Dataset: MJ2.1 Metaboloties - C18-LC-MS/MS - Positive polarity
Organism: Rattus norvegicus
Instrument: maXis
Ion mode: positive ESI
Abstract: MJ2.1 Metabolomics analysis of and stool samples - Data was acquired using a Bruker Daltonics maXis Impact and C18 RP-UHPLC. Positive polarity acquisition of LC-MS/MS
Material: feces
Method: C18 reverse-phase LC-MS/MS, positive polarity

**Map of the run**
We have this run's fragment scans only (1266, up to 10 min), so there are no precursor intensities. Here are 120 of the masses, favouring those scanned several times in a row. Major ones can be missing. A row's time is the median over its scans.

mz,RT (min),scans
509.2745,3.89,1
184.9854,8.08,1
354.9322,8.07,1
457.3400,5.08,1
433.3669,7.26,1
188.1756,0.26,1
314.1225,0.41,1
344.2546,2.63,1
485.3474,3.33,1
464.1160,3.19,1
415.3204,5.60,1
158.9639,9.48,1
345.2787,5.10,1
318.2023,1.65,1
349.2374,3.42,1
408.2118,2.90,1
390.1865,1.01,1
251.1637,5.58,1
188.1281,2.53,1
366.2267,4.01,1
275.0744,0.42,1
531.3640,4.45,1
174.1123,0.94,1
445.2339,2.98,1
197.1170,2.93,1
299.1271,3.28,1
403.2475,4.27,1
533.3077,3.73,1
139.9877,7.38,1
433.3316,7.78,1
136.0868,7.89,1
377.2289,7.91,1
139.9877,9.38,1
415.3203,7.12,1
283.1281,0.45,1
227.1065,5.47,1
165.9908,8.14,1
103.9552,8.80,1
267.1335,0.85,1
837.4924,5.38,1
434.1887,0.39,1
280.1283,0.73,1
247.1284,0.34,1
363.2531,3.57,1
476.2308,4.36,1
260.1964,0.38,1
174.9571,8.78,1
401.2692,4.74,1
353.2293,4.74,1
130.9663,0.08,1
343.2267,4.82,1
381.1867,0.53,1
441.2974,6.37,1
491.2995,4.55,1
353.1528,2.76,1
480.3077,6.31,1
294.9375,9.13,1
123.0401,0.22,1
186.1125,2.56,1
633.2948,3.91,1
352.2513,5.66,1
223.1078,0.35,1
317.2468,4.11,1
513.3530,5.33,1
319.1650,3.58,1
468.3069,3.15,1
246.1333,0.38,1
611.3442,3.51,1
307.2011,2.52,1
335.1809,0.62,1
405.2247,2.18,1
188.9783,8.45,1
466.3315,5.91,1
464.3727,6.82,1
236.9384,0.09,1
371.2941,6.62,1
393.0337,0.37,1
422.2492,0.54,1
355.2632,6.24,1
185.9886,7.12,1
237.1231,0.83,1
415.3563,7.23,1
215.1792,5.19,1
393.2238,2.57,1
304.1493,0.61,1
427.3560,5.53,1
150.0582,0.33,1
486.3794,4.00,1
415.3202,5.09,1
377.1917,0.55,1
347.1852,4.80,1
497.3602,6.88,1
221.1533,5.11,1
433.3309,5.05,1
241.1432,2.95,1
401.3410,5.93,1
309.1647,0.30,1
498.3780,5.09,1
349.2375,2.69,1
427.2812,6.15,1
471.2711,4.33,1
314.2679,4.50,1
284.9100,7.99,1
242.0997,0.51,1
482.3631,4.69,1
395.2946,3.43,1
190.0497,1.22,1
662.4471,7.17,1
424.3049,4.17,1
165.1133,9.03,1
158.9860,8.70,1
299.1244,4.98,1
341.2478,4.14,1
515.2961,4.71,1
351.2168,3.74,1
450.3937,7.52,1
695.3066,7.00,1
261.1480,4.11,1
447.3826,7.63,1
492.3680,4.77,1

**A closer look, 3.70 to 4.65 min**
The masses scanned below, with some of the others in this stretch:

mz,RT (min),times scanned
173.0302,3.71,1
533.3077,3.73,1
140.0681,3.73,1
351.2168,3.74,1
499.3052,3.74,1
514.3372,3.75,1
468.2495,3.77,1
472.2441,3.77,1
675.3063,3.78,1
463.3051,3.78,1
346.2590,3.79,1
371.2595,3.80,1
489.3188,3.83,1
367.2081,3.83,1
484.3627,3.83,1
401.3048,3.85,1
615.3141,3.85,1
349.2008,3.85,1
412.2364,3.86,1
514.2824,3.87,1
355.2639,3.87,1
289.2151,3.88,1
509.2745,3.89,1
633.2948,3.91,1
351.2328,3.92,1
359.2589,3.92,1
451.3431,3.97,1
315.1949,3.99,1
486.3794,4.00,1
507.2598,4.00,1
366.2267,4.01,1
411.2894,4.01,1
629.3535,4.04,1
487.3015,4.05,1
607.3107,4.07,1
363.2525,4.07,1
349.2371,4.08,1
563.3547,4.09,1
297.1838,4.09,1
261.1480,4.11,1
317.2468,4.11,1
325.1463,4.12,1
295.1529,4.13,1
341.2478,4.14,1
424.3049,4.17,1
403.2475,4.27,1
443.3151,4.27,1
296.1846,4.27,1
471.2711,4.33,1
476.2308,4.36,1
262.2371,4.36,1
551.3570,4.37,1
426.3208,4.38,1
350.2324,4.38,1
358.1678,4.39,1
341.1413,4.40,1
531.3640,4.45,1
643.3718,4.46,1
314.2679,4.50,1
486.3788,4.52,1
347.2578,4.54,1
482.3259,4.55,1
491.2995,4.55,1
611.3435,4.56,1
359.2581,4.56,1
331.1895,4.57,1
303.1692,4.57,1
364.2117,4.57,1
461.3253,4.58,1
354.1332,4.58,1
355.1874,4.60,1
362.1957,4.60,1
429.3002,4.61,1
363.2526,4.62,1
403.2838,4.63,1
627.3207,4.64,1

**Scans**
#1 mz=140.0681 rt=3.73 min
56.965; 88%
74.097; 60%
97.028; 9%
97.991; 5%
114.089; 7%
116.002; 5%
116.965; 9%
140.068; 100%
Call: No confident formula. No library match.

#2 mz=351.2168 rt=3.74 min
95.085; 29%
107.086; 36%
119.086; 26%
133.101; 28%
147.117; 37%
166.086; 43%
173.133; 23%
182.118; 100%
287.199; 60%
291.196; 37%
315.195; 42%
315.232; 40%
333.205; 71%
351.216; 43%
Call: Likely formula C20H30O5 ([M+H]+, ion C20H31O5+).
Fragment ions: 351.216 = C20H31O5+ precursor; 333.205 = C20H29O4+ (loss of H2O); 315.195 = C20H27O3+ (loss of 2 H2O); 291.196 = C18H27O3+ (loss of C2H4O2); 287.199 = C19H27O2+ (loss of CH2O2 + H2O); 173.133 = C13H17+; 147.117 = C11H15+; 133.101 = C10H13+; 119.086 = C9H11+; 107.086 = C8H11+; 95.085 = C7H11+

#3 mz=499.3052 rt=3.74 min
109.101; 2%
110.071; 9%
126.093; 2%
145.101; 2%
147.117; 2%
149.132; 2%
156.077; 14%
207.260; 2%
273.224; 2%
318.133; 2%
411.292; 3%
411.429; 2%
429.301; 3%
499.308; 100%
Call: Low-mass fragments fit 156.077 C6H10N3O2+, 149.132 C11H17+, 147.117 C11H15+, 145.101 C11H13+, 110.071 C5H8N3+, 109.101 C8H13+. Often a marker: 110.071 (histidine immonium); isomers are possible. No confident formula. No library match.

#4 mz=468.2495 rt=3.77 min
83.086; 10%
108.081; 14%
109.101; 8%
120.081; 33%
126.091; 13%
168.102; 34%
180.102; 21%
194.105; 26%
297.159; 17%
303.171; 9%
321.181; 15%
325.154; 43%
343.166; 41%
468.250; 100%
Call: Tentative composition C26H34N3O5+.
Fragment ions: 468.250 = C26H34N3O5+ precursor; 343.166 = C19H23N2O4+; 325.154 = C19H21N2O3+; 321.181 = C17H25N2O4+; 303.171 = C17H23N2O3+; 297.159 = C18H21N2O2+; 194.105 = C10H14N2O2+•; 180.102 = C10H14NO2+; 168.102 = C9H14NO2+; 126.091 = C7H12NO+; 120.081 = C8H10N+; 109.101 = C8H13+; 108.081 = C7H10N+; 83.086 = C6H11+

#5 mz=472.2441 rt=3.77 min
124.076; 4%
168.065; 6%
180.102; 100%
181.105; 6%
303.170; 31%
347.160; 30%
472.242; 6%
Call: Tentative composition C25H34N3O6+. Another ion of the same compound would help confirm this.
Fragment ions: 472.242 = C25H34N3O6+ precursor; 347.160 = C18H23N2O5+; 303.170 = C17H23N2O3+; 180.102 = C10H14NO2+; 168.065 = C8H10NO3+; 124.076 = C7H10NO+

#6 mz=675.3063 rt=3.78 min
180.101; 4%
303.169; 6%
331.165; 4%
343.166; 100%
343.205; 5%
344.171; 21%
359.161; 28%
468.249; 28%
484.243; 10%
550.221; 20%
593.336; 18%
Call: Formula candidates: C41H43N2O7+, score 0.09. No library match.

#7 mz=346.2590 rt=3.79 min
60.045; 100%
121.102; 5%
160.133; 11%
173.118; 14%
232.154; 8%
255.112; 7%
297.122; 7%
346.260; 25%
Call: Tentative composition C18H36NO5+. This scan alone may not settle the call.
Fragment ions: 346.260 = C18H36NO5+ precursor; 232.154 = C11H22NO4+; 173.118 = C9H17O3+; 160.133 = C8H18NO2+; 121.102 = C9H13+; 60.045 = C2H6NO+

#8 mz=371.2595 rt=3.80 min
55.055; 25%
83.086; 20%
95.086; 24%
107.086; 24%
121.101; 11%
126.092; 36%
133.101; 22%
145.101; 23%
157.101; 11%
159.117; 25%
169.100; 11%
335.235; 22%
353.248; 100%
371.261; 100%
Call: Precursor loses H2O to 353.248. Low-mass fragments fit 169.100 C13H13+, 159.117 C12H15+, 157.101 C12H13+, 145.101 C11H13+, 133.101 C10H13+, 126.092 C7H12NO+, 121.101 C9H13+, 107.086 C8H11+, 95.086 C7H11+, 83.086 C6H11+, 55.055 C4H7+. No confident formula. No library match.

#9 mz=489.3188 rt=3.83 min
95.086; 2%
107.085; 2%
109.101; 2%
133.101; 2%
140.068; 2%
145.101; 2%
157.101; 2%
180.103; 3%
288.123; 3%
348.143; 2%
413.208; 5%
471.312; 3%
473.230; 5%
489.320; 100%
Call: Low-mass fragments fit 157.101 C12H13+, 145.101 C11H13+, 133.101 C10H13+, 109.101 C8H13+, 107.085 C8H11+, 95.086 C7H11+. No confident formula. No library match.

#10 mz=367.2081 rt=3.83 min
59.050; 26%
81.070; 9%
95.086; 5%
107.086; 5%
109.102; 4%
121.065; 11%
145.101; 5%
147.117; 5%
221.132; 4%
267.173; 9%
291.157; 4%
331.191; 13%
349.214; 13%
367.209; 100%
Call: Tentative composition C18H32NaO6+.
Fragment ions: 367.209 = C18H32NaO6+ precursor; 291.157 = C15H24NaO4+ (loss of C3H8O2); 147.117 = C11H15+; 145.101 = C11H13+; 121.065 = C8H9O+; 109.102 = C8H13+; 107.086 = C8H11+; 95.086 = C7H11+; 81.070 = C6H9+; 59.050 = C3H7O+

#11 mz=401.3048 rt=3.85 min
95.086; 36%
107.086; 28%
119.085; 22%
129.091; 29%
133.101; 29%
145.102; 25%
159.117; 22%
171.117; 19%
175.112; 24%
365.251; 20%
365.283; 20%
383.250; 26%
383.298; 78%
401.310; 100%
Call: Precursor loses 2 H2O to 365.283. Low-mass fragments fit 171.117 C13H15+, 159.117 C12H15+, 145.102 C11H13+, 133.101 C10H13+, 129.091 C7H13O2+, 119.085 C9H11+, 107.086 C8H11+, 95.086 C7H11+. No confident formula. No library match.

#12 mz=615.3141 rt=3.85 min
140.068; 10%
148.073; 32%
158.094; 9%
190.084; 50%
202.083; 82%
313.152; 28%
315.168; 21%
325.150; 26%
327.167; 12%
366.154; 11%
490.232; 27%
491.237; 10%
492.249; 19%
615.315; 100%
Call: Tentatively Urobilinogen, CCC1=C(C)C(Cc2[nH]c(Cc3[nH]c(CC4NC(=O)C(C)=C4CC)c(C)c3CCC(=O)O)c(CCC(=O)O)c2C)NC1=O (C33H44N4O6, [M+Na]+). Class: Tetrapyrroles and derivatives.
Possible structures for C33H44N4O6 [M+Na]+ (probability): Urobilinogen, CCC1=C(C)C(Cc2[nH]c(Cc3[nH]c(CC4NC(=O)C(C)=C4CC)c(C)c3CCC(=O)O)c(CCC(=O)O)c2C)NC1=O (0.68); CCC1=C(C)C(Cc2[nH]c(Cc3[nH]c(CC4NC(=O)C(CC)=C4C)c(C)c3CCC(=O)O)c(CCC(=O)O)c2C)NC1=O (0.08); none of these (0.24)
Fragment ions: 615.315 = C33H44N4NaO6+ precursor; 325.150 = C14H21N4O5+; 315.168 = C16H24N2NaO3+; 313.152 = C16H22N2NaO3+; 202.083 = C10H13NNaO2+; 190.084 = C9H13NNaO2+; 158.094 = C9H13NNa+; 148.073 = C7H11NNaO+; 140.068 = C5H11NNaO2+

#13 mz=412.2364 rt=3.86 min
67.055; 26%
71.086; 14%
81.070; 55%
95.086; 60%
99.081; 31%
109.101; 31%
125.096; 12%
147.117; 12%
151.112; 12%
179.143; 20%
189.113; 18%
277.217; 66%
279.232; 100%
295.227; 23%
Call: Likely formula C18H34O7S ([M+NH4]+, ion C18H38NO7S+).
Fragment ions: 189.113 = C9H17O4+; 179.143 = C12H19O+; 151.112 = C10H15O+; 147.117 = C11H15+; 125.096 = C8H13O+; 109.101 = C8H13+; 99.081 = C6H11O+; 95.086 = C7H11+; 81.070 = C6H9+; 71.086 = C5H11+; 67.055 = C5H7+

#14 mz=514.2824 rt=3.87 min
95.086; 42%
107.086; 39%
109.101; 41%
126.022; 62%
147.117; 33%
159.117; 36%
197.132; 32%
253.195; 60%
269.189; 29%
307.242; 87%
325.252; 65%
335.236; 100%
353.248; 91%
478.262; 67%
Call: Likely formula C26H43NO7S ([M+H]+, ion C26H44NO7S+). Class: Steroids and steroid derivatives.
Possible structures for C26H43NO7S [M+H]+ (probability): CC(=CCC(=O)NCCS(=O)(=O)O)C1CCC2C3C(O)C(O)C4CC(O)CCC4(C)C3CCC12C (in silico) (0.20); CC(C=CC(=O)NCCS(=O)(=O)O)C1CCC2C3C(O)CC4CC(O)CCC4(C)C3CC(O)C12C (in silico) (0.03); none of these (0.77)
Fragment ions: 478.262 = C26H40NO5S+ (loss of 2 H2O); 353.248 = C24H33O2+; 335.236 = C24H31O+; 325.252 = C23H33O+; 307.242 = C23H31+; 269.189 = C19H25O+; 253.195 = C19H25+; 197.132 = C15H17+; 159.117 = C12H15+; 147.117 = C11H15+; 126.022 = C2H8NO3S+; 109.101 = C8H13+; 107.086 = C8H11+; 95.086 = C7H11+

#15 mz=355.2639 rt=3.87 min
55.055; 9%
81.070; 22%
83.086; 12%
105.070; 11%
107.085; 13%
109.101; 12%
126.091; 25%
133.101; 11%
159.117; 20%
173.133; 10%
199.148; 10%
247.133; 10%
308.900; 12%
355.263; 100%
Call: Composition C24H35O2+; not identified further. Class: Steroids and steroid derivatives. This scan alone may not settle the call.
Possible structures for C24H38O4 [M+H-2H2O]+ (probability): Apocholic acid, CC(CCC(=O)O)C1CCC2=C3CCC4CC(O)CCC4(C)C3CC(O)C21C (0.27); CC(CCC(=O)O)C1CCC2C3C(O)CC4CCC=CC4(C)C3CC(O)C12C (0.09); none of these (0.64)
Fragment ions: 355.263 = C24H35O2+ precursor; 199.148 = C15H19+; 173.133 = C13H17+; 159.117 = C12H15+; 133.101 = C10H13+; 109.101 = C8H13+; 107.085 = C8H11+; 105.070 = C8H9+; 83.086 = C6H11+; 81.070 = C6H9+; 55.055 = C4H7+

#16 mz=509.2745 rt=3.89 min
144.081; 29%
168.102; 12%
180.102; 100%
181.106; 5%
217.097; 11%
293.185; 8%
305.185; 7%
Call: Low-mass fragments fit 144.081 C10H10N+. Formula candidates: C28H37N4O5+, score 0.10. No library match.

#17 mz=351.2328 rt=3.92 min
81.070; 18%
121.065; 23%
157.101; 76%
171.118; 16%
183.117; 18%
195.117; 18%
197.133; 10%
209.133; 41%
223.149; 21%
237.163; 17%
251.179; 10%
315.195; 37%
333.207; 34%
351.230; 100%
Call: Tentative composition C24H31O2+. This scan alone may not settle the call.
Fragment ions: 351.230 = C24H31O2+ precursor; 251.179 = C19H23+; 237.163 = C18H21+; 223.149 = C17H19+; 209.133 = C16H17+; 197.133 = C15H17+; 195.117 = C15H15+; 183.117 = C14H15+; 171.118 = C13H15+; 157.101 = C12H13+; 121.065 = C8H9O+; 81.070 = C6H9+

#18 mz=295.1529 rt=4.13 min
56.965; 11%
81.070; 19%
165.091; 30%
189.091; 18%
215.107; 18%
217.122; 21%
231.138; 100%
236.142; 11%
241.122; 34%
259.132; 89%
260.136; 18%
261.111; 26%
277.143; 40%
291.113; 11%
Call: Likely formula C16H22O5 ([M+H]+, ion C16H23O5+).
Possible structures for C16H22O5 [M+H]+ (probability): Tocopheronic acid, CC1=C(C)C(=O)C(CCC(C)(O)CCC(=O)O)=C(C)C1=O (0.48); none of these (0.52)
Fragment ions: 277.143 = C16H21O4+ (loss of H2O); 261.111 = C15H17O4+; 259.132 = C16H19O3+ (loss of 2 H2O); 241.122 = C16H17O2+ (loss of 3 H2O); 236.142 = C14H20O3+•; 231.138 = C15H19O2+ (loss of CH2O2 + H2O); 217.122 = C14H17O2+ (loss of C2H6O3); 215.107 = C14H15O2+; 189.091 = C12H13O2+; 165.091 = C10H13O2+; 81.070 = C6H9+

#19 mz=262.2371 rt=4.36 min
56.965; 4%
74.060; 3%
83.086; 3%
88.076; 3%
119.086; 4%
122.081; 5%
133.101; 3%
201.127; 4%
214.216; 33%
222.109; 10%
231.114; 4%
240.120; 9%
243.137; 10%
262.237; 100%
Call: Composition C14H32NO3+; not identified further.
Possible structures for C14H28O3 [M+NH4]+ (probability): 2-hydroxymyristate, CCCCCCCCCCCCC(O)C(=O)O (0.09); hydroxytetradecanoate, CCCCCCCCCCCC(O)CC(=O)O (0.05); none of these (0.86)
Fragment ions: 262.237 = C14H32NO3+ precursor; 214.216 = C13H28NO+ (loss of CH4O2); 133.101 = C10H13+; 122.081 = C4H12NO3+; 119.086 = C9H11+; 88.076 = C4H10NO+; 83.086 = C6H11+; 74.060 = C3H8NO+

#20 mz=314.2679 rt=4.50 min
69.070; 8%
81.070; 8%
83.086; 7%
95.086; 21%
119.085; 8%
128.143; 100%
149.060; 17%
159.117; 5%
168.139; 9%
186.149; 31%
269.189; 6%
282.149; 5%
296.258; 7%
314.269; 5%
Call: Composition C18H36NO3+; not identified further.
Fragment ions: 314.269 = C18H36NO3+ precursor; 296.258 = C18H34NO2+ (loss of H2O); 186.149 = C10H20NO2+; 168.139 = C10H18NO+; 159.117 = C12H15+; 128.143 = C8H18N+; 119.085 = C9H11+; 95.086 = C7H11+; 83.086 = C6H11+; 81.070 = C6H9+; 69.070 = C5H9+

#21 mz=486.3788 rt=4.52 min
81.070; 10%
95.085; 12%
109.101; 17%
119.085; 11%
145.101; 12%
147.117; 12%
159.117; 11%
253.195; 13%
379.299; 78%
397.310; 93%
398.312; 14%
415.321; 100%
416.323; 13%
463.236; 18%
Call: Likely formula C27H48O6 ([M+NH4]+, ion C27H52NO6+). Class: Steroids and steroid derivatives.
Fragment ions: 415.321 = C27H43O3+; 397.310 = C27H41O2+; 253.195 = C19H25+; 159.117 = C12H15+; 147.117 = C11H15+; 145.101 = C11H13+; 119.085 = C9H11+; 109.101 = C8H13+; 95.085 = C7H11+; 81.070 = C6H9+

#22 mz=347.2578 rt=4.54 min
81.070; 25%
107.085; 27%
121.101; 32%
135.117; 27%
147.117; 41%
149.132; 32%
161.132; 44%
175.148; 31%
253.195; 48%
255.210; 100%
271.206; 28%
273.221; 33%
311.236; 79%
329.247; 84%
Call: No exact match. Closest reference: a known compound, CC(C=CC(=O)O)C1CCC2C3CCC4CC(O)CCC4(C)C3CC(O)C12C ([M+H-H2O]+ 373.2737), shifted by -26.0157 (-C2H2). 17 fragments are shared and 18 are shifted. Ion formula C22H35O3+. The link is tentative.
Fragment ions: 329.247 = C22H33O2+ (loss of H2O); 311.236 = C22H31O+ (loss of 2 H2O); 255.210 = C19H27+ (loss of C3H8O3); 253.195 = C19H25+; 175.148 = C13H19+; 161.132 = C12H17+; 149.132 = C11H17+; 147.117 = C11H15+; 135.117 = C10H15+; 121.101 = C9H13+; 107.085 = C8H11+; 81.070 = C6H9+

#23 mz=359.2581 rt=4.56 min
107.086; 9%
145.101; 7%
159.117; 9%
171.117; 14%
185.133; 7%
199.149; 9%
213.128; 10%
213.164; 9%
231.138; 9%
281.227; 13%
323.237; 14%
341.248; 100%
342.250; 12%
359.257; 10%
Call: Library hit: CC(CC(=O)O)C1CCC2C3C(O)CC4CC(O)CCC4(C)C3CC(O)C12C; C23H38O5; [M+H-2H2O]+.
Fragment ions: 359.257 = C23H35O3+ precursor; 341.248 = C23H33O2+ (loss of H2O); 323.237 = C23H31O+ (loss of 2 H2O); 281.227 = C21H29+ (loss of C2H6O3); 231.138 = C15H19O2+; 213.164 = C16H21+; 213.128 = C15H17O+; 199.149 = C15H19+; 185.133 = C14H17+; 171.117 = C13H15+; 159.117 = C12H15+; 145.101 = C11H13+; 107.086 = C8H11+

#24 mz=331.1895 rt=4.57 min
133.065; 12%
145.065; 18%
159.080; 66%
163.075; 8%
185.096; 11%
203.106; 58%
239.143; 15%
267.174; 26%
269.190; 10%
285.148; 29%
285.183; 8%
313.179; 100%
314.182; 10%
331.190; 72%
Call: Composition C20H27O4+; not identified further. Class: Prenol lipids.
Fragment ions: 331.190 = C20H27O4+ precursor; 313.179 = C20H25O3+ (loss of H2O); 285.148 = C18H21O3+ (loss of C2H6O); 269.190 = C19H25O+ (loss of CH2O3); 267.174 = C19H23O+ (loss of CH2O2 + H2O); 239.143 = C17H19O+ (loss of C3H8O3); 203.106 = C13H15O2+; 185.096 = C13H13O+; 163.075 = C10H11O2+; 159.080 = C11H11O+; 145.065 = C10H9O+; 133.065 = C9H9O+

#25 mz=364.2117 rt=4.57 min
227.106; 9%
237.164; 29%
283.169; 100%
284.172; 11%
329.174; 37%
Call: Likely formula C20H26O5 ([M+NH4]+, ion C20H30NO5+). Class: Prenol lipids.
Possible structures for C20H26O5 [M+NH4]+ (probability): CC(C(=O)O)c1ccc2c(c1)C(O)CC1C(C)(C(=O)O)CCCC21C (in silico) (0.08); CC(CO)c1ccc2c(c1)C(=O)CC1C(C)(C(=O)O)CCC(O)C21C (0.05); none of these (0.87)
Fragment ions: 329.174 = C20H25O4+ (loss of H2O + NH3); 283.169 = C19H23O2+; 237.164 = C18H21+

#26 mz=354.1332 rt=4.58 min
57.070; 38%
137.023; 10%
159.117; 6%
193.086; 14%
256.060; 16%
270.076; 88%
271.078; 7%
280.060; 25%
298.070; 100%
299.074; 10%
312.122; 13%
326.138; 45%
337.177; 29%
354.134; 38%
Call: Composition C20H20NO5+; not identified further.
Fragment ions: 354.134 = C20H20NO5+ precursor; 326.138 = C19H20NO4+ (loss of CO); 312.122 = C18H18NO4+ (loss of C2H2O); 298.070 = C16H12NO5+ (loss of C4H8); 280.060 = C16H10NO4+ (loss of C4H10O); 270.076 = C15H12NO4+ (loss of C5H8O); 256.060 = C14H10NO4+ (loss of C6H10O); 193.086 = C11H13O3+; 159.117 = C12H15+; 137.023 = C7H5O3+; 57.070 = C4H9+

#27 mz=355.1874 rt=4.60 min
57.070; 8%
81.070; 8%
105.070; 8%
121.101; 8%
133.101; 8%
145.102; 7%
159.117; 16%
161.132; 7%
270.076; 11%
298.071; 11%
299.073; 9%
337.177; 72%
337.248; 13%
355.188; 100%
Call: Likely formula C20H28O4 ([M+Na]+, ion C20H28NaO4+).
Fragment ions: 355.188 = C20H28NaO4+ precursor; 337.177 = C20H26NaO3+ (loss of H2O); 161.132 = C12H17+; 159.117 = C12H15+; 145.102 = C11H13+; 133.101 = C10H13+; 121.101 = C9H13+; 105.070 = C8H9+; 81.070 = C6H9+; 57.070 = C4H9+

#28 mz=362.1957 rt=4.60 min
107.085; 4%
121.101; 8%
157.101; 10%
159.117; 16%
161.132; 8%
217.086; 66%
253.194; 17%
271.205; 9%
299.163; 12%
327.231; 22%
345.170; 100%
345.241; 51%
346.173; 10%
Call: Likely formula C20H24O5 ([M+NH4]+, ion C20H28NO5+).
Fragment ions: 345.170 = C20H25O5+ (loss of NH3); 299.163 = C19H23O3+ (loss of CH5NO2); 271.205 = C19H27O+ (loss of CHNO4); 253.194 = C19H25+; 217.086 = C13H13O3+; 161.132 = C12H17+; 159.117 = C12H15+; 157.101 = C12H13+; 121.101 = C9H13+; 107.085 = C8H11+

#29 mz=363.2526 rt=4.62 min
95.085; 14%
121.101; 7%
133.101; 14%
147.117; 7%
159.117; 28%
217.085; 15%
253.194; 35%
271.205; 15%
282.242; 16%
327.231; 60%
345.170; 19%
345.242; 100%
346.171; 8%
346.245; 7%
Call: Likely formula C22H34O4 ([M+H]+, ion C22H35O4+). Class: Steroids and steroid derivatives.
Possible structures (probability): Dinorhyocholic acid, CC(C(=O)O)C1CCC2C3C(O)C(O)C4CC(O)CCC4(C)C3CCC12C as [M+H-H2O]+ (0.12); CC1C(=O)OC2CC3C4CCC5CC(O)C(O)CC5(C)C4CCC3(C)C21 as [M+H]+ (0.09); CC(C(=O)O)C1CCC2C3CCC4CC(O)CCC4(C)C3C(=O)CC12C as [M+H]+ (0.08); Dinoravicholic acid, CC(C(=O)O)C1C(O)CC2C3C(O)CC4CC(O)CCC4(C)C3CCC21C as [M+H-H2O]+ (0.07); none of these (0.64)
Fragment ions: 345.242 = C22H33O3+ (loss of H2O); 327.231 = C22H31O2+ (loss of 2 H2O); 271.205 = C19H27O+ (loss of C3H8O3); 253.194 = C19H25+; 159.117 = C12H15+; 147.117 = C11H15+; 133.101 = C10H13+; 121.101 = C9H13+; 95.085 = C7H11+

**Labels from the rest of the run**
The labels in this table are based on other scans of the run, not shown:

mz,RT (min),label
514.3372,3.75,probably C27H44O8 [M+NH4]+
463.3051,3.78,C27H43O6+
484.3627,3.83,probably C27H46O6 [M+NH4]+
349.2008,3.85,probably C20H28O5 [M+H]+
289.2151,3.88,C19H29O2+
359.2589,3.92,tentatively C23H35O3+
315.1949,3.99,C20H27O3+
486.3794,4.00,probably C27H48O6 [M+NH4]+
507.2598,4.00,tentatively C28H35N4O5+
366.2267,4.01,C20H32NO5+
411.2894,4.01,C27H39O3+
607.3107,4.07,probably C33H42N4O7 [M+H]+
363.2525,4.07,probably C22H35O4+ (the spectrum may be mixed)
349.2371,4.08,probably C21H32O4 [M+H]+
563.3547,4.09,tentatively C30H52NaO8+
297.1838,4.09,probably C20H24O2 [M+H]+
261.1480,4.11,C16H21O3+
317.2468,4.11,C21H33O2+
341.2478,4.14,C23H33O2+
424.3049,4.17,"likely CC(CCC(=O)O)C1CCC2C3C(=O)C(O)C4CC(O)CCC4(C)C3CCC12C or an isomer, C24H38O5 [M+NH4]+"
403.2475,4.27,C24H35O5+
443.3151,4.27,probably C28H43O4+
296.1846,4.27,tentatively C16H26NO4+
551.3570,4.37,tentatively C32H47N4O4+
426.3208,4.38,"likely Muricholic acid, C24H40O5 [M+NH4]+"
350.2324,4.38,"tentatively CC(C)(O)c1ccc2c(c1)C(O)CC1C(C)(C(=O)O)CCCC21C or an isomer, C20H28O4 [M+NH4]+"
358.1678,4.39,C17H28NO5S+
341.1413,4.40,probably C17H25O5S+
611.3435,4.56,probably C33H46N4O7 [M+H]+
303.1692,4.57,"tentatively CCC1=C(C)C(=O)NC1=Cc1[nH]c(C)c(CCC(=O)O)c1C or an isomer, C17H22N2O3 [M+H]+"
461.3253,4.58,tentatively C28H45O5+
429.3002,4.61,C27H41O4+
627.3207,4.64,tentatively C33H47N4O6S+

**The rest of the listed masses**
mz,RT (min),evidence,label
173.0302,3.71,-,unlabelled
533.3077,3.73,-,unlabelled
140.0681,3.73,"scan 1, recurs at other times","unlabelled (perhaps background, or a peak's tail)"
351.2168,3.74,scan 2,probably C20H30O5 [M+H]+
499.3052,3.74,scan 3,unlabelled
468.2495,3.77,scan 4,tentatively C26H34N3O5+
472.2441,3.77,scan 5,tentatively C25H34N3O6+
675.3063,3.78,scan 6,unlabelled
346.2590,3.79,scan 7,tentatively C18H36NO5+
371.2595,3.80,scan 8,unlabelled
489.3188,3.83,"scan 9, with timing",probably [M+Na]+ of the molecule that gives 484.3627 (C27H46O6)
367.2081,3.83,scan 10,tentatively C18H32NaO6+
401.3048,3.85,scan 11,unlabelled
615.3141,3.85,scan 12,"tentatively Urobilinogen, C33H44N4O6 [M+Na]+"
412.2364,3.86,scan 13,probably C18H34O7S [M+NH4]+
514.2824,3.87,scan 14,probably C26H43NO7S [M+H]+
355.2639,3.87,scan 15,probably C24H35O2+
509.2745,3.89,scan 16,unlabelled
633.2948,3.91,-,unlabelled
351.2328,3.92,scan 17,tentatively C24H31O2+
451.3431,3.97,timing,probably [M+H-H2O]+ of the molecule that gives 486.3794 (C27H48O6)
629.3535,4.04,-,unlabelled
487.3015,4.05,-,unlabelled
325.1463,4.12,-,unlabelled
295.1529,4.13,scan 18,probably C16H22O5 [M+H]+
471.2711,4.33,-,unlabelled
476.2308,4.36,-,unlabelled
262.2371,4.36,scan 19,C14H32NO3+
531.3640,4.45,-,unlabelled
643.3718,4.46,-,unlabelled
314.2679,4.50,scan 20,C18H36NO3+
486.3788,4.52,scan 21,probably C27H48O6 [M+NH4]+
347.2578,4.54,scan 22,C22H35O3+
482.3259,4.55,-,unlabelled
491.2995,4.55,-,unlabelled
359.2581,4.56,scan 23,"putatively CC(CC(=O)O)C1CCC2C3C(O)CC4CC(O)CCC4(C)C3CC(O)C12C, C23H38O5 [M+H-2H2O]+"
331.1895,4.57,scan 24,C20H27O4+
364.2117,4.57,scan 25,probably C20H26O5 [M+NH4]+
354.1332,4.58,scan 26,C20H20NO5+
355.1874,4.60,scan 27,probably C20H28O4 [M+Na]+
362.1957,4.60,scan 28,probably C20H24O5 [M+NH4]+
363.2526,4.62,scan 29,probably C22H34O4 [M+H]+
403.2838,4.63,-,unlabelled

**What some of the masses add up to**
- At 3.83 min, 2 masses probably come from one molecule, C27H46O6: 484.3627 [M+NH4]+ and 489.3188 [M+Na]+.
- At 4.00 min, 2 masses probably come from one molecule, C27H48O6: 486.3794 [M+NH4]+ and 451.3431 [M+H-H2O]+.